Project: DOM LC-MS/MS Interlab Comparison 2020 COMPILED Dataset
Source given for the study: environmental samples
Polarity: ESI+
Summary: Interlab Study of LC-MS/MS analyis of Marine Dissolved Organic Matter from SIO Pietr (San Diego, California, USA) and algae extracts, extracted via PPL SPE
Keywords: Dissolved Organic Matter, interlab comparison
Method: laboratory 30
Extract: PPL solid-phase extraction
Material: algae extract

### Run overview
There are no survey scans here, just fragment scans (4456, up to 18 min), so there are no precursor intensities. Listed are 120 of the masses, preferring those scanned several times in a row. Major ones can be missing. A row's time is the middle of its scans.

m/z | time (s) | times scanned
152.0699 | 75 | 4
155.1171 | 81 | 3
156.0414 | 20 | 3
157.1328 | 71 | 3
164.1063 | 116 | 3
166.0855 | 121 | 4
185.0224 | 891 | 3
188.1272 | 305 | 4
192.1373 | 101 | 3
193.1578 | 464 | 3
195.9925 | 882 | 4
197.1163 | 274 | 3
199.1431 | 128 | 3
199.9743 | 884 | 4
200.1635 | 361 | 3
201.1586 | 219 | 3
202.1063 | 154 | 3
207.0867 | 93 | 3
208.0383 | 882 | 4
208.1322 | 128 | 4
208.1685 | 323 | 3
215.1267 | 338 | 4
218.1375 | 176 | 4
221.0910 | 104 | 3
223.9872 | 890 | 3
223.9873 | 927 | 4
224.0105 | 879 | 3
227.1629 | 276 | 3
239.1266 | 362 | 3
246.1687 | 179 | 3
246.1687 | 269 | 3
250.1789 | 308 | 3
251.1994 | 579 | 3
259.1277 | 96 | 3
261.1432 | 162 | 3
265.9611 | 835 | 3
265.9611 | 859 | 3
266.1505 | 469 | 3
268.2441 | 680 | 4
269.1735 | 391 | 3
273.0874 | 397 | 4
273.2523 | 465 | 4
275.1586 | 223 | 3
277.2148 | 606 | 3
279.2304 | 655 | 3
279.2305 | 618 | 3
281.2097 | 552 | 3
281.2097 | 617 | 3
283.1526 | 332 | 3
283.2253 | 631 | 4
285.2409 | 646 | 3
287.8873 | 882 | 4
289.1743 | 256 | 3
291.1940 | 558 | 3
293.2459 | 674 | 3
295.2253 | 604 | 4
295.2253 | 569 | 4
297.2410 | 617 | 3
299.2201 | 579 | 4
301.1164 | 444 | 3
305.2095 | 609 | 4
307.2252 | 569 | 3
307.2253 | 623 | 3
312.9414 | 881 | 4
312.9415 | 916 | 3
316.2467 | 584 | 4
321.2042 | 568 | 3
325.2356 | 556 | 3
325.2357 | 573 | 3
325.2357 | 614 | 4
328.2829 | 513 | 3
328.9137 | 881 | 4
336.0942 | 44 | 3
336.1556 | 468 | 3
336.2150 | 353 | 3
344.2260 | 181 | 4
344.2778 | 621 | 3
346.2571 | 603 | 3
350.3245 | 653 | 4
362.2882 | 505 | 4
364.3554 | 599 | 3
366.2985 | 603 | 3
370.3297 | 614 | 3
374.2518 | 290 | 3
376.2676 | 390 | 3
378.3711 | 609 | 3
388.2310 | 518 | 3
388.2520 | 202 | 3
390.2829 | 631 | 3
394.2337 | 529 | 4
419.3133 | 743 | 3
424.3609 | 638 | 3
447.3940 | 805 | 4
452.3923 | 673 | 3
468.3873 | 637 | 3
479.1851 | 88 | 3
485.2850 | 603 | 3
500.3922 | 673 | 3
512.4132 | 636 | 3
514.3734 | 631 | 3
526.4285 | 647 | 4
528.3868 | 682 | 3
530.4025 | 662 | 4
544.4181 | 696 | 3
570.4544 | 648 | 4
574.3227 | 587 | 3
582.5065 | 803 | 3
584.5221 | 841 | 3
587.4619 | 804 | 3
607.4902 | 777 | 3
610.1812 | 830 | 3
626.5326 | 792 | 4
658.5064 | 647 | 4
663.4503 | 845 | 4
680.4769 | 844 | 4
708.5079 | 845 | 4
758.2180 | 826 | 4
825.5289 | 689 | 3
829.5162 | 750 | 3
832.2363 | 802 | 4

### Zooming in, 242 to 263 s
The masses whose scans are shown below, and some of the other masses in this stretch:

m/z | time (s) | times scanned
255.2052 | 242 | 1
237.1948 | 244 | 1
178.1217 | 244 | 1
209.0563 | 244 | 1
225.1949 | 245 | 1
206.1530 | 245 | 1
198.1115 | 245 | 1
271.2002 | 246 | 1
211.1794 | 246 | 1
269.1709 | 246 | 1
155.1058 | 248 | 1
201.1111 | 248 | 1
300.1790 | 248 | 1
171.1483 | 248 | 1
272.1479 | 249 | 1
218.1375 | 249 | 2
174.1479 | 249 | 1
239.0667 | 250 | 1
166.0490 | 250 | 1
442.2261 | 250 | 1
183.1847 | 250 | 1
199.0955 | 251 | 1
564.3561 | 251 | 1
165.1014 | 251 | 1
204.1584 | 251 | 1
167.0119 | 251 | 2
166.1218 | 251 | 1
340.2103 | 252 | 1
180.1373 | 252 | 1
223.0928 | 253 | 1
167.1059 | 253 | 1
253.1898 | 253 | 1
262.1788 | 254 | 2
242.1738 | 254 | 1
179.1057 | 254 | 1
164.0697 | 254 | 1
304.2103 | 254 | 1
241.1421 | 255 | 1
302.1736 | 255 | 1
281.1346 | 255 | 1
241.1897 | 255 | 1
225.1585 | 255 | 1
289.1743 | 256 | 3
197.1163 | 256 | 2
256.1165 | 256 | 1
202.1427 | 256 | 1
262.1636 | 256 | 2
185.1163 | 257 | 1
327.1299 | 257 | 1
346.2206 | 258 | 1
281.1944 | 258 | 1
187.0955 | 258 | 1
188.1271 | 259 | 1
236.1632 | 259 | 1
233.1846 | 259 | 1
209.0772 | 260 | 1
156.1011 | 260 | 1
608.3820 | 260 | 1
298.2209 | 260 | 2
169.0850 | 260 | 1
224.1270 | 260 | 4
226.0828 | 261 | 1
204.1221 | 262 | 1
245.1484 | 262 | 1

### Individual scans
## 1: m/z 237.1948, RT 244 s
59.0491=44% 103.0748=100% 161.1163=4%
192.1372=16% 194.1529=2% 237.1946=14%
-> Best ion formula, uncertain: C14H25N2O+. This ion alone may not settle the call. Some main peaks are unassigned, so the spectrum may be mixed.

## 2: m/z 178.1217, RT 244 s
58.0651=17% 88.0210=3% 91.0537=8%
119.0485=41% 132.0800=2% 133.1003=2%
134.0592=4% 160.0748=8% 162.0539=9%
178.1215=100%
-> Ion formula C11H16NO+; adduct and structure open. (p = 1.00).
Structure candidates for C11H16NO [M]+, most likely first:
- (3-formylphenyl)methyl-trimethylazanium, C[N+](C)(C)Cc1cccc(C=O)c1 9%
- (2-formylphenyl)methyl-trimethylazanium, C[N+](C)(C)Cc1ccccc1C=O 9%
- trimethyl(phenacyl)azanium, C[N+](C)(C)CC(=O)c1ccccc1 9%
- (4-formylphenyl)methyl-trimethylazanium, C[N+](C)(C)Cc1ccc(C=O)cc1 4%
- not listed 69%
Peaks:
- 58.0651 = C3H8N+ (C8H8O lost)
- 91.0537 = C7H7+ (C4H9NO lost)
- 119.0485 = C8H7O+ (C3H9N lost)
- 132.0800 = C9H10N+ (C2H6O lost)
- 134.0592 = C8H8NO+ (C3H8 lost)
- 178.1215 = precursor

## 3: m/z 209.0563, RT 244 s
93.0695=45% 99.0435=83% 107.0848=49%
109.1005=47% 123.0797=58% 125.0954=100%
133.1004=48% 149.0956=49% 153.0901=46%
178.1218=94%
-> Low-mass fragments fit 125.0954 C8H13O+, 99.0435 C5H7O2+.

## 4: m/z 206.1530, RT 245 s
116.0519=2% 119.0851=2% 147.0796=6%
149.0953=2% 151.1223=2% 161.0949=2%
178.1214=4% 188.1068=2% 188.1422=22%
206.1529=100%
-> C13H20NO+; most likely C13H19NO as [M+H]+. No structure assigned. (p = 0.82).
Peaks:
- 119.0851 = C9H11+ (C4H9NO lost)
- 147.0796 = C10H11O+ (C3H9N lost)
- 149.0953 = C10H13O+ (C3H7N lost)
- 161.0949 = C11H13O+ (C2H7N lost)
- 178.1214 = C11H16NO+ (C2H4 lost)
- 188.1422 = C13H18N+ (H2O lost)
- 206.1529 = precursor

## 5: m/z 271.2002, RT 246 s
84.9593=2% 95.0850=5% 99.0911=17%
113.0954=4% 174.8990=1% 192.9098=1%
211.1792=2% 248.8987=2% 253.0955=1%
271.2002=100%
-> Best ion formula, uncertain: C14H27N2O3+. (p = 0.67).
Peaks:
- 95.0850 = C7H11+ (C7H16N2O3 lost)
- 99.0911 = C5H11N2+ (C9H16O3 lost)
- 113.0954 = C7H13O+ (C7H14N2O2 lost)
- 211.1792 = C12H23N2O+ (C2H4O2 lost)
- 271.2002 = precursor

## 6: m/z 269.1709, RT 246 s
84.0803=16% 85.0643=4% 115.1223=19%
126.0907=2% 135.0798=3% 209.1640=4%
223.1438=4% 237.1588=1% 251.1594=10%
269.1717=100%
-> Mass differences fit H2O to 251.1594. Ranked ion formulas (unconfirmed): C11H21N6O2+, score 0.85. If right, neutral C11H20N6O2, [M+H]+. Under C11H21N6O2+: assigned product ions: 251.1594 C11H19N6O+, 126.0907 C7H12NO+, 115.1223 C6H15N2+, 85.0643 C5H9O+, 84.0803 C5H10N+.

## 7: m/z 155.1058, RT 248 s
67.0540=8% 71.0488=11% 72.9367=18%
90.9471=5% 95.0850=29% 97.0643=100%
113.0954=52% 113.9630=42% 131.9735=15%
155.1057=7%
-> C9H15O2+; most likely C9H14O2 as [M+H]+. No structure assigned. (p = 0.83).
Structure candidates for C9H14O2 [M+H]+, most likely first:
- non-7-ene-2,4-dione, CC=CCCC(=O)CC(C)=O 19%
- 4-methyloct-3-ene-2,7-dione, CC(=O)C=C(C)CCC(C)=O 11%
- 3-ethylideneheptane-2,6-dione, CC=C(CCC(C)=O)C(C)=O 8%
- not listed 62%
Peaks:
- 67.0540 = C5H7+ (C4H8O2 lost)
- 71.0488 = C4H7O+ (C5H8O lost)
- 95.0850 = C7H11+ (C2H4O2 lost)
- 97.0643 = C6H9O+ (C3H6O lost)
- 113.0954 = C7H13O+ (C2H2O lost)
- 155.1057 = precursor

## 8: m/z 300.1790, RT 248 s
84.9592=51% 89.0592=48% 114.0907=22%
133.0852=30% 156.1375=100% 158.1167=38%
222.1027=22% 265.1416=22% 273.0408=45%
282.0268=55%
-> Best ion formula, uncertain: C15H26NO5+. (p = 0.90).
Peaks:
- 89.0592 = C4H9O2+
- 133.0852 = C6H13O3+ (C9H13NO2 lost)
- 156.1375 = C9H18NO+ (C6H8O4 lost)
- 158.1167 = C8H16NO2+ (C7H10O3 lost)
- 265.1416 = C15H21O4+ (H2O + NH3 lost)

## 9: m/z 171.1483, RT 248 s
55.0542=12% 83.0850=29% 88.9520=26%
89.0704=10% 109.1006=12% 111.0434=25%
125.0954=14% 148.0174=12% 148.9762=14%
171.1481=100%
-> C9H19N2O+; most likely C9H18N2O as [M+H]+. No structure assigned. This scan alone may not settle the call. (p = 0.80).
Peaks:
- 55.0542 = C4H7+ (C5H12N2O lost)
- 83.0850 = C6H11+ (C3H8N2O lost)
- 89.0704 = C3H9N2O+ (C6H10 lost)
- 109.1006 = C8H13+ (CH6N2O lost)
- 125.0954 = C8H13O+ (CH6N2 lost)
- 171.1481 = precursor

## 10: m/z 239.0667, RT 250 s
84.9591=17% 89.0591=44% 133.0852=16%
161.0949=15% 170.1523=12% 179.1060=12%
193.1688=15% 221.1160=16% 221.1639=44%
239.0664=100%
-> Ion formula C10H16KO4+; adduct and structure open. This ion alone may not settle the call.

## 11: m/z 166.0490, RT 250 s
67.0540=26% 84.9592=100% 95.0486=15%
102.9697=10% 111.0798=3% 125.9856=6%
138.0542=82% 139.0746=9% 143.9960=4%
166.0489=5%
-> Ion formula C8H8NO3+; adduct and structure open. This scan alone may not settle the call. (p = 0.97).
Peaks:
- 67.0540 = C5H7+ (C3HNO3 lost)
- 95.0486 = C6H7O+ (C2HNO2 lost)
- 138.0542 = C7H8NO2+ (CO lost)
- 166.0489 = precursor

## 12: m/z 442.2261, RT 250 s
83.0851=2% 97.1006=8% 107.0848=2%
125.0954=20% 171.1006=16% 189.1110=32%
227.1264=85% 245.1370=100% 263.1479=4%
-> Tentatively the lipid MGMG 9:1;O2 (C18H32O11, [M+NH4]+). (p = 0.78).
Peaks:
- 97.1006 = C7H13+
- 125.0954 = C8H13O+
- 171.1006 = C9H15O3+
- 189.1110 = C9H17O4+
- 227.1264 = C12H19O4+
- 245.1370 = C12H21O5+ (C6H15NO6 lost)
- 263.1479 = C12H23O6+ (C6H13NO5 lost)

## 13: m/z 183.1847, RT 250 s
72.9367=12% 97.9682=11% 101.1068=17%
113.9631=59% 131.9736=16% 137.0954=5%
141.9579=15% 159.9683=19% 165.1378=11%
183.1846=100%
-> Best ion formula, uncertain: C11H23N2+. This ion alone may not settle the call. Some main peaks are unassigned, so the spectrum may be mixed.

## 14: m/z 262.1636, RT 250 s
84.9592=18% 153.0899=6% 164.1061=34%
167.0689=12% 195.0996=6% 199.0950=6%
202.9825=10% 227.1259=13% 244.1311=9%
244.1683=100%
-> Ion formula C12H24NO5+; adduct and structure open. This scan alone may not settle the call.

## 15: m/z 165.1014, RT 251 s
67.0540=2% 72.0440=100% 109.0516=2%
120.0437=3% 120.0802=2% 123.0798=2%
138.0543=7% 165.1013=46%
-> [M+H]+ of C9H12N2O; probably Fenuron, CN(C)C(=O)Nc1ccccc1 or a near isomer. (p = 0.78). Likely class: Benzene and substituted derivatives.
Structure candidates for C9H12N2O [M+H]+, most likely first:
- Fenuron, CN(C)C(=O)Nc1ccccc1 43%
- not listed 57%
Peaks:
- 72.0440 = C3H6NO+ (C6H7N lost)
- 165.1013 = precursor

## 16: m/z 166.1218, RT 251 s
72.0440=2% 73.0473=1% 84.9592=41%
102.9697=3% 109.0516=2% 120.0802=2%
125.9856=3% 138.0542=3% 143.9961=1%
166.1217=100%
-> Best ion formula, uncertain: C10H16NO+.

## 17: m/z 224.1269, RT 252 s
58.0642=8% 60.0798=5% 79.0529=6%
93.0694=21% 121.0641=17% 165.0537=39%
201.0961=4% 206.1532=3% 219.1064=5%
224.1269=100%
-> Ion formula C12H18NO3+; adduct and structure open. (p = 1.00).
Peaks:
- 58.0642 = C3H8N+ (C9H10O3 lost)
- 60.0798 = C3H10N+ (C9H8O3 lost)
- 79.0529 = C6H7+ (C6H11NO3 lost)
- 93.0694 = C7H9+ (C5H9NO3 lost)
- 121.0641 = C8H9O+ (C4H9NO2 lost)
- 165.0537 = C9H9O3+ (C3H9N lost)
- 224.1269 = precursor

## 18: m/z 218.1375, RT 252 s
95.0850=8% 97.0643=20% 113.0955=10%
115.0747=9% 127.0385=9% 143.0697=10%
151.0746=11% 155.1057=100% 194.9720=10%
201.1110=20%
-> Ion formula C10H20NO4+; adduct and structure open. (p = 1.00).
Peaks:
- 95.0850 = C7H11+ (C3H9NO4 lost)
- 97.0643 = C6H9O+ (C4H11NO3 lost)
- 113.0955 = C7H13O+ (C3H7NO3 lost)
- 115.0747 = C6H11O2+ (C4H9NO2 lost)
- 143.0697 = C7H11O3+ (C3H9NO lost)
- 151.0746 = C9H11O2+
- 155.1057 = C9H15O2+ (CH5NO2 lost)
- 201.1110 = C10H17O4+ (NH3 lost)

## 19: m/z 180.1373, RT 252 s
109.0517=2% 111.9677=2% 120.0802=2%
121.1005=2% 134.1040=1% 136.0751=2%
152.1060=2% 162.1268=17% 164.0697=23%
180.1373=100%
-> Ion formula C11H18NO+; adduct and structure open.

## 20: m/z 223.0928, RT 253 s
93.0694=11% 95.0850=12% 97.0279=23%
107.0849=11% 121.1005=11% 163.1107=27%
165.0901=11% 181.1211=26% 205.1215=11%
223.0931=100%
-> Low-mass fragments fit 121.1005 C9H13+, 107.0849 C8H11+, 97.0279 C5H5O2+, 95.0850 C7H11+, 93.0694 C7H9+.

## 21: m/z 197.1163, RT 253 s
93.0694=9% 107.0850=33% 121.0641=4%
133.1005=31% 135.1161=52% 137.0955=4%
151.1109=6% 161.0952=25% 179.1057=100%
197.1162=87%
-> [M+H]+, C11H16O3, CC1(C)CC(O)CC2(C)OC(=O)C=C12, Loliolide [level 2]. Class: Organoheterocyclic compounds / Benzofurans.
Peaks:
- 93.0694 = C7H9+ (C4H8O3 lost)
- 107.0850 = C8H11+ (C3H6O3 lost)
- 121.0641 = C8H9O+ (C3H8O2 lost)
- 133.1005 = C10H13+ (CH2O2 + H2O lost)
- 135.1161 = C10H15+ (CH2O3 lost)
- 137.0955 = C9H13O+ (C2H4O2 lost)
- 151.1109 = C10H15O+ (CH2O2 lost)
- 161.0952 = C11H13O+ (2 H2O lost)
- 179.1057 = C11H15O2+ (H2O lost)
- 197.1162 = precursor

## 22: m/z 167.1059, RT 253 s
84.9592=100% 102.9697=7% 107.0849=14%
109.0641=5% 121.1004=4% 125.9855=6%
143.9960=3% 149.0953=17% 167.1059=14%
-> Best ion formula, uncertain: C10H15O2+.

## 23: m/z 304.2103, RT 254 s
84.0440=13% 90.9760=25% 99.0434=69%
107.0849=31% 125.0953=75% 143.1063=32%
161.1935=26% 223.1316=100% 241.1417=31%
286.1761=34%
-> Best ion formula, uncertain: C15H30NO5+. (p = 0.65).
Peaks:
- 84.0440 = C4H6NO+
- 99.0434 = C5H7O2+
- 107.0849 = C8H11+
- 125.0953 = C8H13O+ (C7H17NO4 lost)
- 143.1063 = C8H15O2+ (C7H15NO3 lost)
- 223.1316 = C13H19O3+
- 241.1417 = C13H21O4+

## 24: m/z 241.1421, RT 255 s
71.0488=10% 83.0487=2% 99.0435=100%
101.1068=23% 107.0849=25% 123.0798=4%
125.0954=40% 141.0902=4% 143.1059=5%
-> C13H21O4+; most likely C13H20O4 as [M+H]+. No structure assigned. (p = 0.82).
Structure candidates for C13H20O4 [M+H]+, most likely first:
- 6,6-dimethylundecane-2,5,7,10-tetrone, CC(=O)CCC(=O)C(C)(C)C(=O)CCC(C)=O (in silico) 13%
- tridecane-2,5,9,12-tetrone, CC(=O)CCC(=O)CCCC(=O)CCC(C)=O 8%
- CC12CCC3(OO1)C(C)(C)CCC(=O)C3(C)O2 3%
- not listed 76%
Peaks:
- 71.0488 = C4H7O+ (C9H14O3 lost)
- 99.0435 = C5H7O2+ (C8H14O2 lost)
- 107.0849 = C8H11+ (C5H10O4 lost)
- 125.0954 = C8H13O+ (C5H8O3 lost)
- 143.1059 = C8H15O2+ (C5H6O2 lost)

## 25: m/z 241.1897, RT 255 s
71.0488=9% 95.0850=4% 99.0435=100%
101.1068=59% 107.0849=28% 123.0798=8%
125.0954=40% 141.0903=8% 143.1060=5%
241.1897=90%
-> Best ion formula, uncertain: C13H25N2O2+. (p = 0.81).
Peaks:
- 71.0488 = C4H7O+ (C9H18N2O lost)
- 95.0850 = C7H11+ (C6H14N2O2 lost)
- 99.0435 = C5H7O2+ (C8H18N2 lost)
- 101.1068 = C5H13N2+ (C8H12O2 lost)
- 107.0849 = C8H11+ (C5H14N2O2 lost)
- 123.0798 = C8H11O+ (C5H14N2O lost)
- 125.0954 = C8H13O+ (C5H12N2O lost)
- 141.0903 = C8H13O2+ (C5H12N2 lost)
- 143.1060 = C8H15O2+ (C5H10N2 lost)
- 241.1897 = precursor

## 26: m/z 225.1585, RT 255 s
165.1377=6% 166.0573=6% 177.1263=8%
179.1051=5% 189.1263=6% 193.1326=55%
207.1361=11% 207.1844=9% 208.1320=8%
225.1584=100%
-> Best ion formula, uncertain: C12H21N2O2+. This ion alone may not settle the call. (p = 0.84).
Peaks:
- 165.1377 = C10H17N2+ (C2H4O2 lost)
- 179.1051 = C11H15O2+ (CH6N2 lost)
- 193.1326 = C11H17N2O+ (CH4O lost)
- 208.1320 = C12H18NO2+ (NH3 lost)
- 225.1584 = precursor

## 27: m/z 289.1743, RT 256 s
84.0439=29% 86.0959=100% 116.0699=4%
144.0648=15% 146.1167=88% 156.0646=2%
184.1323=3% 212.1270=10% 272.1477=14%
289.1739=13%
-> C13H25N2O5+; most likely C13H24N2O5 as [M+H]+. No structure assigned. (p = 1.00). Likely class: Carboxylic acids and derivatives.
Structure candidates for C13H24N2O5 [M+H]+, most likely first:
- COC(=O)C(N)CCC(=O)NC(CC(C)C)C(=O)OC (in silico) 13%
- not listed 87%
Peaks:
- 84.0439 = C4H6NO+
- 86.0959 = C5H12N+
- 116.0699 = C5H10NO2+ (C8H15NO3 lost)
- 144.0648 = C6H10NO3+ (C7H15NO2 lost)
- 146.1167 = C7H16NO2+ (C6H9NO3 lost)
- 212.1270 = C11H18NO3+ (C2H7NO2 lost)
- 272.1477 = C13H22NO5+ (NH3 lost)
- 289.1739 = precursor

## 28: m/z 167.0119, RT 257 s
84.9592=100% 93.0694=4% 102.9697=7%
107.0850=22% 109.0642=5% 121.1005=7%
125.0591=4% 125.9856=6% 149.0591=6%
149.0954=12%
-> Likely inorganic or metal-containing ion. This scan alone may not settle the call. (p = 0.78)

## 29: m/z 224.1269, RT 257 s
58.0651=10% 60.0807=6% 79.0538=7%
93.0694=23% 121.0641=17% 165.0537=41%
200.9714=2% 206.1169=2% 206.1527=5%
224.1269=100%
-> Ion formula C12H18NO3+; adduct and structure open. (p = 1.00).
Peaks:
- 58.0651 = C3H8N+ (C9H10O3 lost)
- 60.0807 = C3H10N+ (C9H8O3 lost)
- 79.0538 = C6H7+ (C6H11NO3 lost)
- 93.0694 = C7H9+ (C5H9NO3 lost)
- 121.0641 = C8H9O+ (C4H9NO2 lost)
- 165.0537 = C9H9O3+ (C3H9N lost)
- 206.1169 = C12H16NO2+ (H2O lost)
- 224.1269 = precursor

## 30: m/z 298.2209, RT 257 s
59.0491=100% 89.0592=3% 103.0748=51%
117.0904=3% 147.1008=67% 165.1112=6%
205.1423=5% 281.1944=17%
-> C13H32NO6+; most likely C13H28O6 as [M+NH4]+. No structure assigned. (p = 0.97). Likely class: Organooxygen compounds.
Structure candidates for C13H28O6 [M+NH4]+, most likely first:
- COCCOCCCOCCOCCOCCOC (in silico) 9%
- OCCCOCCCOCCCOCCOCCO (in silico) 3%
- not listed 88%
Peaks:
- 59.0491 = C3H7O+
- 103.0748 = C5H11O2+
- 147.1008 = C7H15O3+
- 165.1112 = C7H17O4+ (C6H15NO2 lost)
- 205.1423 = C10H21O4+
- 281.1944 = C13H29O6+ (NH3 lost)

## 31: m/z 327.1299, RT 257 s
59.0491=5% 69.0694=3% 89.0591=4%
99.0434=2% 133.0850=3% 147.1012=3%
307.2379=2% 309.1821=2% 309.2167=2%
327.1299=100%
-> Comes out with scan 27, and together they fit one molecule, C13H24N2O5, as [M+H]+ there and [M+K]+ here. The ion is then C13H24KN2O5+.
Peaks:
- 59.0491 = C3H7O+
- 69.0694 = C5H9+
- 89.0591 = C4H9O2+
- 99.0434 = C5H7O2+
- 133.0850 = C6H13O3+ (C7H11KN2O2 lost)
- 147.1012 = C7H15O3+ (C6H9KN2O2 lost)
- 327.1299 = precursor

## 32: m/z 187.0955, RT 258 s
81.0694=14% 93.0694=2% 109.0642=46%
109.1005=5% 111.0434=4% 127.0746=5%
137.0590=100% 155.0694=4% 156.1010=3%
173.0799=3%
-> C9H15O4+; most likely C9H14O4 as [M+H]+. No structure assigned. (p = 0.97).
Peaks:
- 81.0694 = C6H9+ (C3H6O4 lost)
- 109.0642 = C7H9O+ (C2H6O3 lost)
- 109.1005 = C8H13+ (CH2O4 lost)
- 127.0746 = C7H11O2+ (C2H4O2 lost)
- 137.0590 = C8H9O2+

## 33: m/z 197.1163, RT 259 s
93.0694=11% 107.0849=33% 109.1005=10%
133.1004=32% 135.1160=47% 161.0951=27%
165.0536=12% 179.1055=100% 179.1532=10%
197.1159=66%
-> [M+H]+ of Loliolide (C11H16O3); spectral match. CC1(C)CC(O)CC2(C)OC(=O)C=C12 A positional isomer or stereoisomer could give the same spectrum. Compound class: Organoheterocyclic compounds > Benzofurans.
Peaks:
- 93.0694 = C7H9+ (C4H8O3 lost)
- 107.0849 = C8H11+ (C3H6O3 lost)
- 109.1005 = C8H13+ (C3H4O3 lost)
- 133.1004 = C10H13+ (CH2O2 + H2O lost)
- 135.1160 = C10H15+ (CH2O3 lost)
- 161.0951 = C11H13O+ (2 H2O lost)
- 179.1055 = C11H15O2+ (H2O lost)
- 197.1159 = precursor

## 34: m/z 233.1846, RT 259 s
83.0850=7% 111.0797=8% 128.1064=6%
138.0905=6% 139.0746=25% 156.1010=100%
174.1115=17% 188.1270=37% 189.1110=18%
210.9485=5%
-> C11H25N2O3+; most likely C11H21NO3 as [M+NH4]+. No structure assigned. (p = 0.82).
Peaks:
- 83.0850 = C6H11+ (C5H14N2O3 lost)
- 111.0797 = C7H11O+
- 128.1064 = C7H14NO+ (C4H11NO2 lost)
- 138.0905 = C8H12NO+
- 156.1010 = C8H14NO2+
- 174.1115 = C8H16NO3+ (C3H9N lost)
- 188.1270 = C9H18NO3+ (C2H7N lost)

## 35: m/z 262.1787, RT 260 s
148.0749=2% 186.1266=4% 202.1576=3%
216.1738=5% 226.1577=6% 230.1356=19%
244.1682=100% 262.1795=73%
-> C16H24NO2+; most likely C16H23NO2 as [M+H]+. No structure assigned. (p = 0.87).
Peaks:
- 186.1266 = C13H16N+ (C3H8O2 lost)
- 216.1738 = C15H22N+ (CH2O2 lost)
- 226.1577 = C16H20N+ (2 H2O lost)
- 244.1682 = C16H22NO+ (H2O lost)
- 262.1795 = precursor

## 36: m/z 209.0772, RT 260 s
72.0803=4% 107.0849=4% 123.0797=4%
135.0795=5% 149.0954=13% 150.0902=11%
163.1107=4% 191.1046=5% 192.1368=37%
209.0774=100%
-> Comes out with scan 32, and the two masses fit one molecule, C9H14O4, as [M+H]+ there and [M+Na]+ here. The ion is then C9H14NaO4+.

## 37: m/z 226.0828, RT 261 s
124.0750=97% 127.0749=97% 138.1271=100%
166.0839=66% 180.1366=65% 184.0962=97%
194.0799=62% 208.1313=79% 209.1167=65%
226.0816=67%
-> Best ion formula, uncertain: C9H17KNO3+. This ion alone may not settle the call.

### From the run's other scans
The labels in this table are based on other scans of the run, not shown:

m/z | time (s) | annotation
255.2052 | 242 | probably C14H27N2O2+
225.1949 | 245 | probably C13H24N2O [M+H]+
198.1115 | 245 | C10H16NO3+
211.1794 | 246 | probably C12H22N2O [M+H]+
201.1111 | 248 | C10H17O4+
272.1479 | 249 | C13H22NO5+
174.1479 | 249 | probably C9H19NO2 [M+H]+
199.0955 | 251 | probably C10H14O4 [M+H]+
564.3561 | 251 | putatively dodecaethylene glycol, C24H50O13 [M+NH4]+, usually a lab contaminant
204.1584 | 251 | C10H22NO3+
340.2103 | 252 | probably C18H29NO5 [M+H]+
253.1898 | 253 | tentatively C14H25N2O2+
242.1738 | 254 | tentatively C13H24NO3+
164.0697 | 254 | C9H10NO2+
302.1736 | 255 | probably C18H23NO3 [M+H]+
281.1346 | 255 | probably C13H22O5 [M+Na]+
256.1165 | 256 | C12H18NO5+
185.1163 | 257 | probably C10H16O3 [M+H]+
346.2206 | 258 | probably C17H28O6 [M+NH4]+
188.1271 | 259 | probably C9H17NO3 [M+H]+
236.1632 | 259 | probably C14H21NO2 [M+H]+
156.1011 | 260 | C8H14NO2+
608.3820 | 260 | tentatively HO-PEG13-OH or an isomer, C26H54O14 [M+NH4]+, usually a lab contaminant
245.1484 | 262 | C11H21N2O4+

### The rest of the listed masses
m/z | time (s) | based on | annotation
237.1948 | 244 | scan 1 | tentatively C14H25N2O+ (the spectrum may be mixed)
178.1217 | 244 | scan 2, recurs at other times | C11H16NO+ (perhaps background, or a peak's tail)
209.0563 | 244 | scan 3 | no label
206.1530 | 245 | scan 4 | probably C13H19NO [M+H]+
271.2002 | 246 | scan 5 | tentatively C14H27N2O3+
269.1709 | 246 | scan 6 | no label
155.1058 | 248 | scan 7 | probably C9H14O2 [M+H]+
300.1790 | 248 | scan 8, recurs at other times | tentatively C15H26NO5+ (perhaps background, or a peak's tail)
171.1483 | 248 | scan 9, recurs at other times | probably C9H18N2O [M+H]+ (perhaps background, or a peak's tail)
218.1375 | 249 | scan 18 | C10H20NO4+
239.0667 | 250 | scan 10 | probably C10H16KO4+
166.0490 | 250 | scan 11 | probably C8H8NO3+
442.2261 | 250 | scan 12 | tentatively MGMG 9:1;O2, C18H32O11 [M+NH4]+
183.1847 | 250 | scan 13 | tentatively C11H23N2+ (the spectrum may be mixed)
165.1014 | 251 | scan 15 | likely Fenuron or an isomer, C9H12N2O [M+H]+
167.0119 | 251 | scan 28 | probably an inorganic or metal-containing ion
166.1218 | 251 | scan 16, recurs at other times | tentatively C10H16NO+ (perhaps background, or a peak's tail)
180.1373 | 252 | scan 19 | probably C11H18NO+
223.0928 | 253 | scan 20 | no label
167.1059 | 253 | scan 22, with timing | probably [M+H-H2O]+ of the molecule that gives 185.1163 (C10H16O3)
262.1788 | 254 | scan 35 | probably C16H23NO2 [M+H]+
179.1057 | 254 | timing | probably [M+H-H2O]+ of the molecule that gives 197.1163 (putatively Loliolide)
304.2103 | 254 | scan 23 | tentatively C15H30NO5+
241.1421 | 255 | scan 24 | probably C13H20O4 [M+H]+
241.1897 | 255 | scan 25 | tentatively C13H25N2O2+
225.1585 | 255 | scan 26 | tentatively C12H21N2O2+
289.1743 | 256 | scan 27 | probably C13H24N2O5 [M+H]+
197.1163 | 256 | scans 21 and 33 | putatively Loliolide, C11H16O3 [M+H]+
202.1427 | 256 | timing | probably [M+NH4]+ of the molecule that gives 185.1163 (C10H16O3)
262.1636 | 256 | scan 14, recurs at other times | probably C12H24NO5+ (perhaps background, or a peak's tail)
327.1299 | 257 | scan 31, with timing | probably [M+K]+ of the molecule that gives 289.1743 (C13H24N2O5)
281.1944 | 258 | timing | probably [M+H]+ of the molecule that gives 298.2209 (C13H28O6)
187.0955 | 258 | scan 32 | probably C9H14O4 [M+H]+
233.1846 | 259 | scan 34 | probably C11H21NO3 [M+NH4]+
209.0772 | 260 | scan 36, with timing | probably [M+Na]+ of the molecule that gives 187.0955 (C9H14O4)
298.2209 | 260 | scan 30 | probably C13H28O6 [M+NH4]+
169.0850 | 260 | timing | probably [M+H-H2O]+ of the molecule that gives 187.0955 (C9H14O4)
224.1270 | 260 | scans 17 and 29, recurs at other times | C12H18NO3+ (perhaps background, or a peak's tail)
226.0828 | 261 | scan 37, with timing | probably [M+K]+ of the molecule that gives 188.1271 (C9H17NO3)
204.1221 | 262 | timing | probably [M+NH4]+ of the molecule that gives 187.0955 (C9H14O4)

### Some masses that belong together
- At 256 s, 2 masses probably come from one molecule, C13H24N2O5: 289.1743 [M+H]+ and 327.1299 [M+K]+.
- At 256 s, 2 masses probably come from one molecule, putatively Loliolide (C11H16O3): 197.1163 [M+H]+ and 179.1057 [M+H-H2O]+.
- At 257 s, 3 masses probably come from one molecule, C10H16O3: 185.1163 [M+H]+, 202.1427 [M+NH4]+ and 167.1059 [M+H-H2O]+.
- At 258 s, 4 masses probably come from one molecule, C9H14O4: 187.0955 [M+H]+, 209.0772 [M+Na]+, 204.1221 [M+NH4]+ and 169.0850 [M+H-H2O]+.
- At 259 s, 2 masses probably come from one molecule, C9H17NO3: 188.1271 [M+H]+ and 226.0828 [M+K]+.
- At 260 s, 2 masses probably come from one molecule, C13H28O6: 298.2209 [M+NH4]+ and 281.1944 [M+H]+.